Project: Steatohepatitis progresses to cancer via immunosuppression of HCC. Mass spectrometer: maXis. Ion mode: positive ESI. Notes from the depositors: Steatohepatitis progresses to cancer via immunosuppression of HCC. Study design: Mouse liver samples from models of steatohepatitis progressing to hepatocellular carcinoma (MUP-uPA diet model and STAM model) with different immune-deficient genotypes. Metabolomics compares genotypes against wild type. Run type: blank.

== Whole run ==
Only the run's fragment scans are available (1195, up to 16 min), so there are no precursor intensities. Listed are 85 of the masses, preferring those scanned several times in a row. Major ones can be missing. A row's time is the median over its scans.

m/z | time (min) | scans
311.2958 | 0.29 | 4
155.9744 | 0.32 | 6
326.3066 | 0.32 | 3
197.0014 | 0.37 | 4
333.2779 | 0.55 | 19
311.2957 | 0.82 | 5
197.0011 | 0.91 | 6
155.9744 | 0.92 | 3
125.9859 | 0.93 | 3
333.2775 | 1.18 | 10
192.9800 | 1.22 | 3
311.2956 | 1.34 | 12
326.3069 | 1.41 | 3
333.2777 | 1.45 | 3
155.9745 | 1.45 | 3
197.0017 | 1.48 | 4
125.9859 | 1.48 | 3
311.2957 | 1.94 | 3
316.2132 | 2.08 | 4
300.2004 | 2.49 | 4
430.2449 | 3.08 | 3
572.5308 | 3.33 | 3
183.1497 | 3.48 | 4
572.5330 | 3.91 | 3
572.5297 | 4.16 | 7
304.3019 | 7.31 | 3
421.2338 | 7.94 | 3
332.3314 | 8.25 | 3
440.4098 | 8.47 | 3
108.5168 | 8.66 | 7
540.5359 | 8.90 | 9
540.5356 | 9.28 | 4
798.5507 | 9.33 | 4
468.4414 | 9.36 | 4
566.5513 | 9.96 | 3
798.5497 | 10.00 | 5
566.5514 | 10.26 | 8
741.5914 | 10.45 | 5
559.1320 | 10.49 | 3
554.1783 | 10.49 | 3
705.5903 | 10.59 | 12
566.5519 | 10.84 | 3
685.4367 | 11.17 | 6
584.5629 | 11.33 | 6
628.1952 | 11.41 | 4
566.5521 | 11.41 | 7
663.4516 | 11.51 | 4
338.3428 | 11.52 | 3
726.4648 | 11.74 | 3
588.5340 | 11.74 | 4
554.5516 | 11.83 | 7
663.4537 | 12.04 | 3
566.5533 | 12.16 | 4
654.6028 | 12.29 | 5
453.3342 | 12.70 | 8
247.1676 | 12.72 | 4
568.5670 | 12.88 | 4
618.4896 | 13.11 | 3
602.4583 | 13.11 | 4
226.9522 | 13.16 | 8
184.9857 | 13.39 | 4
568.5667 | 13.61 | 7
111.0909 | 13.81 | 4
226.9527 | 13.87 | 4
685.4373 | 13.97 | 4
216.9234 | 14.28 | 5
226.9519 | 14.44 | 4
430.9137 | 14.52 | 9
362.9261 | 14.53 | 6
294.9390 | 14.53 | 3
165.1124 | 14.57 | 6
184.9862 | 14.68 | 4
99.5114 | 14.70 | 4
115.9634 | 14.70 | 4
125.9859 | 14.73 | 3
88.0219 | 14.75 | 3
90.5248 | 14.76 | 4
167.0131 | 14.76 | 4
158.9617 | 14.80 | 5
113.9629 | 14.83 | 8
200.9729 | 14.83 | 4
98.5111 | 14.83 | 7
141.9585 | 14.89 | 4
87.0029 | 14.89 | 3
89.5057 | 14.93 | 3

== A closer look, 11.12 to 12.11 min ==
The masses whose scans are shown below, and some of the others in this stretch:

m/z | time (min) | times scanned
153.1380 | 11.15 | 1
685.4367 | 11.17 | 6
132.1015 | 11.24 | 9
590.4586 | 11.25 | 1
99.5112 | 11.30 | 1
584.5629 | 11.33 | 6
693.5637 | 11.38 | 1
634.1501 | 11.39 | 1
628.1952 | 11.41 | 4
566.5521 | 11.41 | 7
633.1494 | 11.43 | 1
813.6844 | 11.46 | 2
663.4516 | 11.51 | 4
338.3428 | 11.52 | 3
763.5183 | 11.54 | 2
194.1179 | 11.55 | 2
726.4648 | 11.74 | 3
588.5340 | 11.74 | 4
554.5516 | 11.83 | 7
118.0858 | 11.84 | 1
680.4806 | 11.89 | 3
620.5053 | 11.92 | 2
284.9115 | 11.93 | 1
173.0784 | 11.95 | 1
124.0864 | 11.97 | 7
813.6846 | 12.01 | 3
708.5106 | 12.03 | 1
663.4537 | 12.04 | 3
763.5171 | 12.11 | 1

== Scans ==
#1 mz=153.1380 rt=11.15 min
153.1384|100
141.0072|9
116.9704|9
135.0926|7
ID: Tentative composition C9H17N2+. This scan alone may not settle the call.

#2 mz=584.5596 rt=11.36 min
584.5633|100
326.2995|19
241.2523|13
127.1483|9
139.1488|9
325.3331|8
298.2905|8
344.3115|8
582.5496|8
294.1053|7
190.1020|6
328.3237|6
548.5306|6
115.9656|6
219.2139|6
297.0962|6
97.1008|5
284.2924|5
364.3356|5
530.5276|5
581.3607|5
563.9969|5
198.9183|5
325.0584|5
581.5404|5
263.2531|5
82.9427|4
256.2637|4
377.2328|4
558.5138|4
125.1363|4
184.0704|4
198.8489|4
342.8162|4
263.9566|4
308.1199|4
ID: Tentative formulas, best first: C36H74NO4+ 0.39. Mass differences fit 3 H2O to 530.5276. Small ions: 139.1488 C10H19+, 127.1483 C9H19+, 97.1008 C7H13+.

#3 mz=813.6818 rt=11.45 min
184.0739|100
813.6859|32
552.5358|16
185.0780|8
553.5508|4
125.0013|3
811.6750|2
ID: SM 42:2;O2, C47H93N2O6P, [M+H]+; sphingomyelin by its class-specific fragments.
Peak assignments: 552.5358 = C35H70NO3+ | 813.6859 = precursor

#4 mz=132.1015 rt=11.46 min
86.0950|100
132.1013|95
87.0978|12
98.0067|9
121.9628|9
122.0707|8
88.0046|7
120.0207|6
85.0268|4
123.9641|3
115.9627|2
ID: C6H14NO2+; most likely C6H13NO2 as [M+H]+. No structure assigned.
Structure candidates for C6H13NO2 [M+H]+, most likely first: Leucine, CC(C)CC(N)C(=O)O (19%) | Isoleucine, CCC(C)C(N)C(=O)O (13%) | not listed (68%)
Peak assignments: 86.0950 = C5H12N+ | 132.1013 = precursor

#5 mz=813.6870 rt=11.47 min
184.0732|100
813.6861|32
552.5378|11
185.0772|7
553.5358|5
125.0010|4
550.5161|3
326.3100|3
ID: [M+H]+ of SM 42:2;O2, C47H93N2O6P (rule-based lipid annotation). Sum composition; the individual chains are not resolved.
Peak assignments: 184.0732 = C5H15NO4P+ | 552.5378 = C35H70NO3+ | 813.6861 = precursor

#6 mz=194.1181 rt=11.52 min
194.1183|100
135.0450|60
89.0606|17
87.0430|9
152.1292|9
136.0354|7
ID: The ion is C11H16NO2+.
Peak assignments: 87.0430 = C4H7O2+ | 135.0450 = C8H7O2+ | 194.1183 = precursor

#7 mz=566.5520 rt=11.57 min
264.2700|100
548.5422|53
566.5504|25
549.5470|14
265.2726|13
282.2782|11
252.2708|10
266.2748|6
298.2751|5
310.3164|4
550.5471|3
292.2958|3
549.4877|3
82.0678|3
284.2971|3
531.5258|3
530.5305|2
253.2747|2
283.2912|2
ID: Level 3: Cer 18:1;O2/18:0 | C36H71NO3 | [M+H]+. Double-bond positions are not determined.
Peak assignments: 252.2708 = C17H34N+ | 264.2700 = C18H34N+ | 282.2782 = C18H36NO+ | 298.2751 = C18H36NO2+ | 548.5422 = C36H70NO2+ | 566.5504 = precursor

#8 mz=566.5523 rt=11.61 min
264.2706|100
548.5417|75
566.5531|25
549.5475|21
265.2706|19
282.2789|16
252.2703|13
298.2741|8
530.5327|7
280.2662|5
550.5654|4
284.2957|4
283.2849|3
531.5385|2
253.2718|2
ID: Lipid: Cer 18:1;O2/18:0 (C36H71NO3, [M+H]+). Double-bond positions are not determined.
Peak assignments: 252.2703 = C17H34N+ | 264.2706 = C18H34N+ | 280.2662 = C18H34NO+ | 282.2789 = C18H36NO+ | 298.2741 = C18H36NO2+ | 530.5327 = C36H68NO+ | 548.5417 = C36H70NO2+ | 566.5531 = precursor

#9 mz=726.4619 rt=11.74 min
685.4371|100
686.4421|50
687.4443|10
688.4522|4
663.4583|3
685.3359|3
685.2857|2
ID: Tentative formulas, best first: C35H68NO14+ 0.24.

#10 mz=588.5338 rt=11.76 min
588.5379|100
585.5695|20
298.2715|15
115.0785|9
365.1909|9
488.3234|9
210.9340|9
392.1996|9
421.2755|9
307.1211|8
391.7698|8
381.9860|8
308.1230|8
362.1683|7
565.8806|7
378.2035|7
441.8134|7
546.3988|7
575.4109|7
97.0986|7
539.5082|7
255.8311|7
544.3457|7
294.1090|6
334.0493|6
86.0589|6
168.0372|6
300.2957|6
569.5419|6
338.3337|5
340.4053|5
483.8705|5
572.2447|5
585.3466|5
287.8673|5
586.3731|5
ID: Tentative composition C36H71NNaO3+. This ion alone may not settle the call.

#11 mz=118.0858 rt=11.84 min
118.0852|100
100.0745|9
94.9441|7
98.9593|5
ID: The ion is C5H12NO2+.

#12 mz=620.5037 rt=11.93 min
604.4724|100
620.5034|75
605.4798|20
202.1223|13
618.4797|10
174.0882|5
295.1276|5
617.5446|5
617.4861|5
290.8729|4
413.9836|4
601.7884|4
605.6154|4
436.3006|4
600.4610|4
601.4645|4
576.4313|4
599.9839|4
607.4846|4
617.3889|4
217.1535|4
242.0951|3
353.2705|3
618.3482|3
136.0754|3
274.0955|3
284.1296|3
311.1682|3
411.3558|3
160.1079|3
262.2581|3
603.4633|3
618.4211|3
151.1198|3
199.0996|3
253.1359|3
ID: Tentative composition C38H67O6+. What was isolated is the M+1 isotope of that ion.

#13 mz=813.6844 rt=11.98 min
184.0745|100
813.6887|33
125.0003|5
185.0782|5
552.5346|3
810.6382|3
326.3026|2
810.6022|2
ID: Fragments are those of a sphingomyelin. Mass fits SM 42:2;O2, C47H93N2O6P, as [M+H]+. Sum composition; the individual chains are not resolved.
Peak assignments: 125.0003 = C2H6O4P+ | 813.6887 = precursor

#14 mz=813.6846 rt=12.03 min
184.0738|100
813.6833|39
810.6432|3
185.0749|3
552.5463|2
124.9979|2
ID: Level 3: SM 42:2;O2 | C47H93N2O6P | [M+H]+. Sum composition; the individual chains are not resolved.

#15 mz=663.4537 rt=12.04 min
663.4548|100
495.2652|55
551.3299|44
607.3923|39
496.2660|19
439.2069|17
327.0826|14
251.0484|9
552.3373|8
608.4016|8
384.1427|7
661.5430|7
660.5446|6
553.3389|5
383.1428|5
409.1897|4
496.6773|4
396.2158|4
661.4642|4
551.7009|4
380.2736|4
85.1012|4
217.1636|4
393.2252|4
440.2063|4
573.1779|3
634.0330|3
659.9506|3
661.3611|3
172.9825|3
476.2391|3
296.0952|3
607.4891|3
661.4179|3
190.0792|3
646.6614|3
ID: [M+H]+ of C42H63O4P. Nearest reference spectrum Tris(2,4-di-tert-butylphenyl)phosphate, CC(C)(C)c1ccc(OP(=O)(Oc2ccc(C(C)(C)C)cc2C(C)(C)C)Oc2ccc(C(C)(C)C)cc2C(C)(C)C)c(C(C)(C)C)c1; the fit is partial, so an isomer is as likely.
Peak assignments: 383.1428 = C22H24O4P+ | 439.2069 = C26H32O4P+ | 495.2652 = C30H40O4P+ | 551.3299 = C34H48O4P+ | 553.3389 = C34H50O4P+ | 607.3923 = C38H56O4P+ | 663.4548 = precursor

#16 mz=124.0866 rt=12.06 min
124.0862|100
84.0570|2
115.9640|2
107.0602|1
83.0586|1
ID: The ion is C6H10N3+.
Peak assignments: 83.0586 = C4H7N2+ | 84.0570 = C3H6N3+ | 107.0602 = C6H7N2+ | 124.0862 = precursor

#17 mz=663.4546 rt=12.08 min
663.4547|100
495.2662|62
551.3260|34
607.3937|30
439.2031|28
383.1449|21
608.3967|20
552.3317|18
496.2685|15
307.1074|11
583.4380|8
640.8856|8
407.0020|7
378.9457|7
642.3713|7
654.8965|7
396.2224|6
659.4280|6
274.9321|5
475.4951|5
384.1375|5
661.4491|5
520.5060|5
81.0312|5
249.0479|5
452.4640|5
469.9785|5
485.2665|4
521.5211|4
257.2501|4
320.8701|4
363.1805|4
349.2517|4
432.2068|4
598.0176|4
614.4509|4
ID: The ion is C42H64O4P+.
Peak assignments: 307.1074 = C16H20O4P+ | 439.2031 = C26H32O4P+ | 495.2662 = C30H40O4P+ | 551.3260 = C34H48O4P+ | 607.3937 = C38H56O4P+

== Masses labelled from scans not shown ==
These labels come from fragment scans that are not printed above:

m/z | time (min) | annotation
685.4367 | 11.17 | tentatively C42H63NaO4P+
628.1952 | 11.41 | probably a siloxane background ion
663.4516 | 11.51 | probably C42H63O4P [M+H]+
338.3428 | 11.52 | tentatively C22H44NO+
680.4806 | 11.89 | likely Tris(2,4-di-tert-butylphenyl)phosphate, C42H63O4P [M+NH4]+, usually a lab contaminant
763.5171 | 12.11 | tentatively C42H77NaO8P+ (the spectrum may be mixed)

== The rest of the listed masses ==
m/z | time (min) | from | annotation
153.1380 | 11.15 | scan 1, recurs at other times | tentatively C9H17N2+ (perhaps background, or a peak's tail)
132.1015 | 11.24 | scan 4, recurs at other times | probably C6H13NO2 [M+H]+ (perhaps background, or a peak's tail)
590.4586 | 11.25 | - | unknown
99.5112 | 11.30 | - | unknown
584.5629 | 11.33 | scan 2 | unknown
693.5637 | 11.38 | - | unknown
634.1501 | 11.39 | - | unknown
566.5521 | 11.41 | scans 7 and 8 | Cer 18:1;O2/18:0, C36H71NO3 [M+H]+
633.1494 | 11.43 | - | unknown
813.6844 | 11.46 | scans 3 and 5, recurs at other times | SM 42:2;O2, C47H93N2O6P [M+H]+ (perhaps background, or a peak's tail)
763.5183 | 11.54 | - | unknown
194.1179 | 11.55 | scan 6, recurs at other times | C11H16NO2+ (perhaps background, or a peak's tail)
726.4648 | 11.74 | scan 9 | unknown
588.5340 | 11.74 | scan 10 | tentatively C36H71NNaO3+
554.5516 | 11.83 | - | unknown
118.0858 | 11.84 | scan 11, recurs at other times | probably C5H12NO2+ (perhaps background, or a peak's tail)
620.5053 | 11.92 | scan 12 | perhaps an isotope peak of C38H67O6+
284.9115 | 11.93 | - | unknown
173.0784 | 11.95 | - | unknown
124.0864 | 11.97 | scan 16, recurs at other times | C6H10N3+ (perhaps background, or a peak's tail)
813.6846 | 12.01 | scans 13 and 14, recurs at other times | SM 42:2;O2, C47H93N2O6P [M+H]+ (perhaps background, or a peak's tail)
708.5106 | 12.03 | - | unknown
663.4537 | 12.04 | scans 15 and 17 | tentatively Tris(2,4-di-tert-butylphenyl)phosphate or an isomer, C42H63O4P [M+H]+, usually a lab contaminant